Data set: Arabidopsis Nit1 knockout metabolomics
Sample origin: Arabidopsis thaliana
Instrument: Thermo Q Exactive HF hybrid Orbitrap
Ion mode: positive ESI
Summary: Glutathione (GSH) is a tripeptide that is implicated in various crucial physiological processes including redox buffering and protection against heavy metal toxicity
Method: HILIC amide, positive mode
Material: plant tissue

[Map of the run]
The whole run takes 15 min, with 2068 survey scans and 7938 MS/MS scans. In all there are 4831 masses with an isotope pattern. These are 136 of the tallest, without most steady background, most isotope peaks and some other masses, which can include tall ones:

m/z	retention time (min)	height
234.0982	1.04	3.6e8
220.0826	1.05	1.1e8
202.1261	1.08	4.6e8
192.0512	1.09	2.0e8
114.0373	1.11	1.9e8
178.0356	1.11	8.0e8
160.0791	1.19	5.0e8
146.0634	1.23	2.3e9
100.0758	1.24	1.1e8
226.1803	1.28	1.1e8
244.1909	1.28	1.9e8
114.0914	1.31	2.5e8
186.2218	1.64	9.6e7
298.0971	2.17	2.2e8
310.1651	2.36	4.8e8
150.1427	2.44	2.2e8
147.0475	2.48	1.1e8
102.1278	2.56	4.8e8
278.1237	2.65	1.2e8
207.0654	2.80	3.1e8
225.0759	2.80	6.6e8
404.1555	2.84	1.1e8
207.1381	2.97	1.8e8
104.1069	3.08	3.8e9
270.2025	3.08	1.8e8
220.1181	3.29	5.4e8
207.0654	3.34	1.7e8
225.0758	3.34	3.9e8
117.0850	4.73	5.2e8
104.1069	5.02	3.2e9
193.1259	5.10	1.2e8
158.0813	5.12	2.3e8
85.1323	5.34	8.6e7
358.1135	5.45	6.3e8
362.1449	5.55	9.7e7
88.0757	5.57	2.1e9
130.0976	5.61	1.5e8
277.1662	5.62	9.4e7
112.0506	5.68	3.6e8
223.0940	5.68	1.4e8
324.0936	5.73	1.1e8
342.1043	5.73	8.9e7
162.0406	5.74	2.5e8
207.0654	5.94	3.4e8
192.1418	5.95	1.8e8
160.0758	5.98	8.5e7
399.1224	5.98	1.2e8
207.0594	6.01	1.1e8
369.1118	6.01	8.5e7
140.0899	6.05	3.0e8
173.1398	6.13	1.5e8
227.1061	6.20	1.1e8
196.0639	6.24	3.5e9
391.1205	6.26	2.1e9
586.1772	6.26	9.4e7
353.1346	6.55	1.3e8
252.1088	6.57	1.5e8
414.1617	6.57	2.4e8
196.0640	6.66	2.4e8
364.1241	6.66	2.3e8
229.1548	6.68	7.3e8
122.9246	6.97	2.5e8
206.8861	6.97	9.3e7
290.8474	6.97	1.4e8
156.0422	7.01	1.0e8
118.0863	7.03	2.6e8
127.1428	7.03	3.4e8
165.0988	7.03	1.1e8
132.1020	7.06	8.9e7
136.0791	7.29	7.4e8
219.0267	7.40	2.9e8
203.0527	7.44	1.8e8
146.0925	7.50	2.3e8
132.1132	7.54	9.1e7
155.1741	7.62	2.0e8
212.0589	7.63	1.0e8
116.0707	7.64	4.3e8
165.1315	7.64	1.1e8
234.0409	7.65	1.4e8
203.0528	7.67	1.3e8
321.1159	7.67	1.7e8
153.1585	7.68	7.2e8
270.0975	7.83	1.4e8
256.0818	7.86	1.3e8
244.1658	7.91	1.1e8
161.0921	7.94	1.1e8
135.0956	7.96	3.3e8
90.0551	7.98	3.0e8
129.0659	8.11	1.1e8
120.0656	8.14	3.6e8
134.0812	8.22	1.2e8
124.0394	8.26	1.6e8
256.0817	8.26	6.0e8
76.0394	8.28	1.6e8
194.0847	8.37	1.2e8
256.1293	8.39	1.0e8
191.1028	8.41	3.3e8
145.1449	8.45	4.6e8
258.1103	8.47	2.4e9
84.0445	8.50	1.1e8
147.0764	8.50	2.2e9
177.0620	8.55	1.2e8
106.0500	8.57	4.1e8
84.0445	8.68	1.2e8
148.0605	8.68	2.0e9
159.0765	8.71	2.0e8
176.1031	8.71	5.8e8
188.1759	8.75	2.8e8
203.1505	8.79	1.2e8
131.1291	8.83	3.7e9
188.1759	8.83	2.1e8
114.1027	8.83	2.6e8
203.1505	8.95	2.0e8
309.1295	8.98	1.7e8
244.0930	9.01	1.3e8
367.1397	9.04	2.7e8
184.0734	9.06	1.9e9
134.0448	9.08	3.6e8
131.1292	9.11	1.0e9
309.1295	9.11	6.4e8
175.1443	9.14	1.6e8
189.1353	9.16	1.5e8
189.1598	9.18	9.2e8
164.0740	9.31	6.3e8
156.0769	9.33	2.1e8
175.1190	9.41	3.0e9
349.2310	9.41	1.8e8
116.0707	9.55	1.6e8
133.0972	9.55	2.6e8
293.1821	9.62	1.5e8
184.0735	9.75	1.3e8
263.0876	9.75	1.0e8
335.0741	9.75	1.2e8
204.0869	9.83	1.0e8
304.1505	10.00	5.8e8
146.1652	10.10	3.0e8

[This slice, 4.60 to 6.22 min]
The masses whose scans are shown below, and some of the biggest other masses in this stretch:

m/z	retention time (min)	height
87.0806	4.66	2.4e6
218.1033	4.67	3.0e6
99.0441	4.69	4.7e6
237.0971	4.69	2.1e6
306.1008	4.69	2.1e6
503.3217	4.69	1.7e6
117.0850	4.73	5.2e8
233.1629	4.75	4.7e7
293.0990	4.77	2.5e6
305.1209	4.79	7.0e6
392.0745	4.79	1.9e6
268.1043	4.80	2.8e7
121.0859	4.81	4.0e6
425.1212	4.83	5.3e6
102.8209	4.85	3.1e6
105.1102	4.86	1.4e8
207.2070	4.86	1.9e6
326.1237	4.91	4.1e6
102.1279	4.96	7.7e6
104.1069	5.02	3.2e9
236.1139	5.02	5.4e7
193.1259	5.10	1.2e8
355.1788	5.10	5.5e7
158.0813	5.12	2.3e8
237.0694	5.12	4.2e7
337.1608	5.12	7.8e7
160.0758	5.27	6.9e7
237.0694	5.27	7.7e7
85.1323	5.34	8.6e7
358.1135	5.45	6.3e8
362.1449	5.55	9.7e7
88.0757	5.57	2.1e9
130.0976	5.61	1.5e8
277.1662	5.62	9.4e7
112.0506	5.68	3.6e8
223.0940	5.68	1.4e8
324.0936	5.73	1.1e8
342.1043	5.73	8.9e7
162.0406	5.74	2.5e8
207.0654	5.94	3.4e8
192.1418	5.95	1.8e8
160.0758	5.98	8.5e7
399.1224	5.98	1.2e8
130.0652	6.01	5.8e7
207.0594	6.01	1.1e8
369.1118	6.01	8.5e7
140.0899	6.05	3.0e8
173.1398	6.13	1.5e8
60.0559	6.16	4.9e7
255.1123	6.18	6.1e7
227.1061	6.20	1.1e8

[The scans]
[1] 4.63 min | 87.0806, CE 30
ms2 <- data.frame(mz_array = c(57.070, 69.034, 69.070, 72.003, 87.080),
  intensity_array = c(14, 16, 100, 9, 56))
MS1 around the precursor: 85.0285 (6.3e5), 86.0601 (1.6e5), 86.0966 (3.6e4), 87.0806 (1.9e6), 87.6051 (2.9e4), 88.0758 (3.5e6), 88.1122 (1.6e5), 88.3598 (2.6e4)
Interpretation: Ion C5H11O+, likely [M+H]+ of C5H10O; structure open.
Fragment ions:
57.070 C4H9+ loss of CH2O
69.070 C5H9+ loss of H2O
87.080 C5H11O+ (precursor)
Ranked candidates for C5H10O [M+H]+:
0.13 Cyclopentanol, OC1CCCC1
0.05 2-Methyltetrahydrofuran, CC1CCCO1
0.04 Isoprenol, C=C(C)CCO
0.03 Tetrahydropyran, C1CCOCC1
0.75 none of these

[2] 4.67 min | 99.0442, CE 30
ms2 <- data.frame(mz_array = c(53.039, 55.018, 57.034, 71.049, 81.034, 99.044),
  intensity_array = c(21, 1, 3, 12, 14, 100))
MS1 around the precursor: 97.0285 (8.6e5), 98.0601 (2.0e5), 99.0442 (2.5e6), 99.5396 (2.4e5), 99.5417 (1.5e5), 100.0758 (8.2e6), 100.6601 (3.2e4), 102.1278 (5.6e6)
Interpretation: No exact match. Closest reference: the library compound, Cc1cc(O)c(C)o1 ([M+H]+ 113.0597), shifted by -14.0157 (-CH2). (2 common, 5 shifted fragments) That gives C5H6O2 ([M+H]+). Probably one CH2 fewer (demethylated form or lower homolog); the site is not known. The scaffold is a hypothesis.
Fragment ions:
53.039 C4H5+ loss of CH2O2
55.018 C3H3O+ loss of C2H4O
57.034 C3H5O+ loss of C2H2O
71.049 C4H7O+ loss of CO
81.034 C5H5O+ loss of H2O
99.044 C5H7O2+ (precursor)

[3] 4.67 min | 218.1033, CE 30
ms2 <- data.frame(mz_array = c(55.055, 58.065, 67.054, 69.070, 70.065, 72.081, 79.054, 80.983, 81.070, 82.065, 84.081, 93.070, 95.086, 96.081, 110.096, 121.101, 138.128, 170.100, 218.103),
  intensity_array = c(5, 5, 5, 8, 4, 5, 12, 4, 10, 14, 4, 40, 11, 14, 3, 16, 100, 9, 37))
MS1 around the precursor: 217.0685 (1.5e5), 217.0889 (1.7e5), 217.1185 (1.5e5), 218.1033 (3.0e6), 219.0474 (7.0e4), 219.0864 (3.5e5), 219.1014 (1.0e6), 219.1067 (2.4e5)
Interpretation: Ion C10H20NS2+, likely [M+H]+ of C10H19NS2; structure open.
Fragment ions:
55.055 C4H7+
58.065 C3H8N+
67.054 C5H7+
69.070 C5H9+
70.065 C4H8N+
72.081 C4H10N+
79.054 C6H7+
81.070 C6H9+
82.065 C5H8N+
84.081 C5H10N+
93.070 C7H9+
95.086 C7H11+
96.081 C6H10N+
121.101 C9H13+
138.128 C9H16N+ loss of CH4S2
170.100 C9H16NS+ loss of CH4S
218.103 C10H20NS2+ (precursor)

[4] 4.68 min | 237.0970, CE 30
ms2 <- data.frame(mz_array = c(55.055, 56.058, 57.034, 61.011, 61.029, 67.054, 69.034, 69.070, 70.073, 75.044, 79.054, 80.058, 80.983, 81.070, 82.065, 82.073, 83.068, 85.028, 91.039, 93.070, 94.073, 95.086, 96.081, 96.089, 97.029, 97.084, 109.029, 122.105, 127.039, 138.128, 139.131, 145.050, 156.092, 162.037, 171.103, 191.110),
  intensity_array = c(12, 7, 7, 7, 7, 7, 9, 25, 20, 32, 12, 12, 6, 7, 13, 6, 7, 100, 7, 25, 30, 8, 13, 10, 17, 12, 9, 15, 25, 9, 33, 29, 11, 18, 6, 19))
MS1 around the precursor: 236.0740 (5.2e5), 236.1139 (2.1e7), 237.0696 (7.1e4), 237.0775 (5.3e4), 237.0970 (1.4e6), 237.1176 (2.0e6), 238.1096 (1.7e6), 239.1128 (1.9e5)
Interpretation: Composition C9H17O7+; not identified further. Another ion of the same compound would help confirm this.
Fragment ions:
55.055 C4H7+
57.034 C3H5O+
61.029 C2H5O2+
67.054 C5H7+
69.034 C4H5O+
69.070 C5H9+
75.044 C3H7O2+
79.054 C6H7+
81.070 C6H9+
85.028 C4H5O2+
91.039 C3H7O3+
93.070 C7H9+
95.086 C7H11+
97.029 C5H5O2+
109.029 C6H5O2+
127.039 C6H7O3+
145.050 C6H9O4+ loss of C3H8O3

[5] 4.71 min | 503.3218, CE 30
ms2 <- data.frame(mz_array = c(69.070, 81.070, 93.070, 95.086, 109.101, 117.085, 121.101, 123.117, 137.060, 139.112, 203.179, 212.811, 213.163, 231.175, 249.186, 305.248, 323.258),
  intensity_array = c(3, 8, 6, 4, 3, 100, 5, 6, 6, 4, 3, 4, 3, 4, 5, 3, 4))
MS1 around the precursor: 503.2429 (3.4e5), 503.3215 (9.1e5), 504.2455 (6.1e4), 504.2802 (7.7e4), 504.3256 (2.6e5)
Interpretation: Composition C26H47O9+; not identified further. This scan alone may not settle the call. Much of the strong signal is not assigned to this ion.

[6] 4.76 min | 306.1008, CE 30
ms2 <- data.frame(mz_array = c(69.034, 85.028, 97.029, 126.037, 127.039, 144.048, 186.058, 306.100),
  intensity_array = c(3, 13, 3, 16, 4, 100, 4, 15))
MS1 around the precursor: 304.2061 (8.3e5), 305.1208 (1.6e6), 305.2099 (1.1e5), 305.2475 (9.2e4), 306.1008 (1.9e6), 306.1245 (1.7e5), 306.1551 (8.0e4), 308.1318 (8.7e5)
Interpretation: Ion C12H20NO6S+, likely [M+H]+ of C12H19NO6S; structure open.
Fragment ions:
85.028 C4H5O2+
126.037 C6H8NS+
144.048 C6H10NOS+
186.058 C8H12NO2S+
306.100 C12H20NO6S+ (precursor)
Ranked candidates for C12H19NO6S [M+H]+:
0.21 Cc1ncsc1CCOC1OC(CO)C(O)C(O)C1O (in silico)
0.03 Cc1csc(CCOC2OC(CO)C(O)C(O)C2O)n1
0.76 none of these

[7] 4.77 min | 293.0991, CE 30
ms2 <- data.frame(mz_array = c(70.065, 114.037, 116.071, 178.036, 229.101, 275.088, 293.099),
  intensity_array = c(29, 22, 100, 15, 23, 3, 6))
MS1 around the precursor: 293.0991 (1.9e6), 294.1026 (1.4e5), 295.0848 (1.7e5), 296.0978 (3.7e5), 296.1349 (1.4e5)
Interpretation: Ion C11H21N2O3S2+, likely [M+H]+ of C11H20N2O3S2; structure open.
Fragment ions:
70.065 C4H8N+
114.037 C5H8NS+
116.071 C5H10NO2+
178.036 C6H12NOS2+
229.101 C10H17N2O2S+ loss of CH4OS
293.099 C11H21N2O3S2+ (precursor)

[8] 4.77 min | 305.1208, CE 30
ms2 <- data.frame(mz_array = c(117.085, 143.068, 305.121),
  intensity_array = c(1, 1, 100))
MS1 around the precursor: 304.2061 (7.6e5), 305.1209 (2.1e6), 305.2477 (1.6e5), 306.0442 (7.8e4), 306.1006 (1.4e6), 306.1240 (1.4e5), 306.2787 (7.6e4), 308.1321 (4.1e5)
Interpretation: Ion formula probably C11H22NaO8+.
Fragment ions:
143.068 C5H12NaO3+
305.121 C11H22NaO8+ (precursor)

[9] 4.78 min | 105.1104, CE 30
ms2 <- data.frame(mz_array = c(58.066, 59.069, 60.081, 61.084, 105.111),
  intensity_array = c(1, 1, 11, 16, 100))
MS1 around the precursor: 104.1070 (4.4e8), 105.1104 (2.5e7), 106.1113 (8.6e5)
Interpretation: Composition C5H14NO+; not identified further. The selected precursor is its M+1 isotope peak.

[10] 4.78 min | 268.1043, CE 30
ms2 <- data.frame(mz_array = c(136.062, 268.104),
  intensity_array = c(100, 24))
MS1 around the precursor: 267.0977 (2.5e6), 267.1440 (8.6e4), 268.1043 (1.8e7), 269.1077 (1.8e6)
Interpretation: [M+H]+ of C10H13N5O4, probably Adenosine, Nc1ncnc2c1ncn2C1OC(CO)C(O)C1O.
Fragment ions:
136.062 C5H6N5+ protonated adenine
268.104 C10H14N5O4+ (precursor)
Ranked candidates for C10H13N5O4 [M+H]+:
0.73 Adenosine, Nc1ncnc2c1ncn2C1OC(CO)C(O)C1O
0.27 none of these

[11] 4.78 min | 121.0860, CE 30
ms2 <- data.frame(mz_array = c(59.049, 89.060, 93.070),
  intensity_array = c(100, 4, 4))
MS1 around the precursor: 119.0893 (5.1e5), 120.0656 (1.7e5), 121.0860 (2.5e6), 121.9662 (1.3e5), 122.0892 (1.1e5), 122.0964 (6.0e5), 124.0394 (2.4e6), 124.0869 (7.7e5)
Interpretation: [M+H]+ of C5H12O3; best candidate, uncertain: 2-(2-Methoxyethoxy)ethanol, COCCOCCO.
Fragment ions:
59.049 C3H7O+ loss of C2H6O2
Ranked candidates for C5H12O3 [M+H]+:
0.64 2-(2-Methoxyethoxy)ethanol, COCCOCCO
0.36 none of these

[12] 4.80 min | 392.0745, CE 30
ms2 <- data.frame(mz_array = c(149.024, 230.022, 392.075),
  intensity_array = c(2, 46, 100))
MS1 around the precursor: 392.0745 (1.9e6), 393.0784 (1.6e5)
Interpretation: Ion C16H19KNO8+, likely [M+K]+ of C16H19NO8; structure open. Another ion of the same compound would help confirm this.
Fragment ions:
230.022 C10H9KNO3+
392.075 C16H19KNO8+ (precursor)

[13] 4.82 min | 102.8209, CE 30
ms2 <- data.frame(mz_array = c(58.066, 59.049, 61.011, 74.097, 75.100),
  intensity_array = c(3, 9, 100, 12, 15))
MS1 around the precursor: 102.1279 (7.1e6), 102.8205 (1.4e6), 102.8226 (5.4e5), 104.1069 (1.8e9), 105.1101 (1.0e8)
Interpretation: No formula scored well. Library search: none.

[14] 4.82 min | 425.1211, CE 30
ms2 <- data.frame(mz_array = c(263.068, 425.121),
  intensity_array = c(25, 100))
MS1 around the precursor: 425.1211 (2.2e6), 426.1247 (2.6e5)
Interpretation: Composition C21H22NaO8+; not identified further. This scan alone may not settle the call.
Fragment ions:
263.068 C15H12NaO3+
425.121 C21H22NaO8+ (precursor)

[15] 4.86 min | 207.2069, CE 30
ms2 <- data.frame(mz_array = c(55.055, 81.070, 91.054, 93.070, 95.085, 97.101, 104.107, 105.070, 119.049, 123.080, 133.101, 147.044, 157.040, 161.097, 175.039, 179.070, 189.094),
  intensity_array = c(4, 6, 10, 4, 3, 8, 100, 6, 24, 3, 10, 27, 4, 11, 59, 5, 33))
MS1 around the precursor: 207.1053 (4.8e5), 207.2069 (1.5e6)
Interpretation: Composition C10H27N2O2+; not identified further. This scan alone may not settle the call. Much of the strong signal is not assigned to this ion.

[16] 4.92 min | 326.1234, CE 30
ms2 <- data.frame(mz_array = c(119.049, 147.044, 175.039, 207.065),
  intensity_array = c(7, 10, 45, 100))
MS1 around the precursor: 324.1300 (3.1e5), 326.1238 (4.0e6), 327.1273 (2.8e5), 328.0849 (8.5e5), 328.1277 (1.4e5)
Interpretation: Composition C15H20NO7+; not identified further.
Fragment ions:
119.049 C8H7O+
147.044 C9H7O2+
175.039 C10H7O3+
207.065 C11H11O4+

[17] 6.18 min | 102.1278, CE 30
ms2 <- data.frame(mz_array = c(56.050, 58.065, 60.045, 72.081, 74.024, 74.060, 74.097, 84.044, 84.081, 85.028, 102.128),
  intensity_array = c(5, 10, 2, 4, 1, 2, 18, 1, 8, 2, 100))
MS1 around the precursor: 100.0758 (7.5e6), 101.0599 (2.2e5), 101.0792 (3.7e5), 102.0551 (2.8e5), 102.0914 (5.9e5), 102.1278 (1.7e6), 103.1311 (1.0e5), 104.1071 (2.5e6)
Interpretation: [M+H]+ of C6H15N; best candidate, uncertain: Triethylamine, CCN(CC)CC.
Fragment ions:
58.065 C3H8N+ loss of C3H8
72.081 C4H10N+ loss of C2H6
74.097 C4H12N+ loss of C2H4
102.128 C6H16N+ (precursor)
Ranked candidates for C6H15N [M+H]+:
0.52 Triethylamine, CCN(CC)CC
0.48 none of these

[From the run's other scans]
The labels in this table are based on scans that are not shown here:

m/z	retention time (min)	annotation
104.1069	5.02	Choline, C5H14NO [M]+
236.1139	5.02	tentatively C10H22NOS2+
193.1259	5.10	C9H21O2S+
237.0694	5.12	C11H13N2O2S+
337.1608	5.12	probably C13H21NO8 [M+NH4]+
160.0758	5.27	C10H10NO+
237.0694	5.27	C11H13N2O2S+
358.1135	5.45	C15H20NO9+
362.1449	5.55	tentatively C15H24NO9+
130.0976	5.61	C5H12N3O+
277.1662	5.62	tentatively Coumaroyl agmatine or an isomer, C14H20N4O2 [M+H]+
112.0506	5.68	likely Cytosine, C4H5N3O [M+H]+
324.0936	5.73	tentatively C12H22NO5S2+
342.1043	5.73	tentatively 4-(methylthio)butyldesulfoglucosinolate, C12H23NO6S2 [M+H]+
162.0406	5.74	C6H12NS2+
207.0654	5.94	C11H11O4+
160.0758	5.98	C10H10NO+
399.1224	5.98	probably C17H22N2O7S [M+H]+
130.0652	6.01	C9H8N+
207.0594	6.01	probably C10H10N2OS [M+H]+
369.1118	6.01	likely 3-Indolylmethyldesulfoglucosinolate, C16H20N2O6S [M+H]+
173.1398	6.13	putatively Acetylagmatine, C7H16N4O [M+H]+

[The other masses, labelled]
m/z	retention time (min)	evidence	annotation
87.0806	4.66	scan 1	probably C5H10O [M+H]+
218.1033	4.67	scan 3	probably C10H19NS2 [M+H]+
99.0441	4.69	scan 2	probably C5H6O2 [M+H]+
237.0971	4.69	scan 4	probably C9H17O7+
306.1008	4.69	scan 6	probably C12H19NO6S [M+H]+
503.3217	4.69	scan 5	probably C26H47O9+ (the spectrum may be mixed)
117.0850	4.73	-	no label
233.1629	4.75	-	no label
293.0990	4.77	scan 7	probably C11H20N2O3S2 [M+H]+
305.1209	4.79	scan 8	tentatively C11H22NaO8+
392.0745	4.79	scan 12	probably C16H19NO8 [M+K]+
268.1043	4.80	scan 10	likely Adenosine, C10H13N5O4 [M+H]+
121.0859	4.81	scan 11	tentatively 2-(2-Methoxyethoxy)ethanol, C5H12O3 [M+H]+, usually a lab contaminant
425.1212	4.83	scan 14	probably C21H22NaO8+
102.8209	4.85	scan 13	no label
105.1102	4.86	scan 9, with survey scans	probably an isotope peak of 104.1069
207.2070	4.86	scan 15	probably C10H27N2O2+ (the spectrum may be mixed)
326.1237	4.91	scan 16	C15H20NO7+
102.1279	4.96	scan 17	tentatively Triethylamine, C6H15N [M+H]+, usually a lab contaminant
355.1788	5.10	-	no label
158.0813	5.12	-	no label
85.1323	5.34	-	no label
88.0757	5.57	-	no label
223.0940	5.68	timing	probably [2M+H]+ of the molecule that gives 112.0506 (likely Cytosine)
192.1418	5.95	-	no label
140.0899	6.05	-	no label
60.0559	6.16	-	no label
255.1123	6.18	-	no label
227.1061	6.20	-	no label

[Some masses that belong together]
- At 5.68 min, 2 masses probably come from one molecule, likely Cytosine (C4H5N3O): 112.0506 [M+H]+ and 223.0940 [2M+H]+.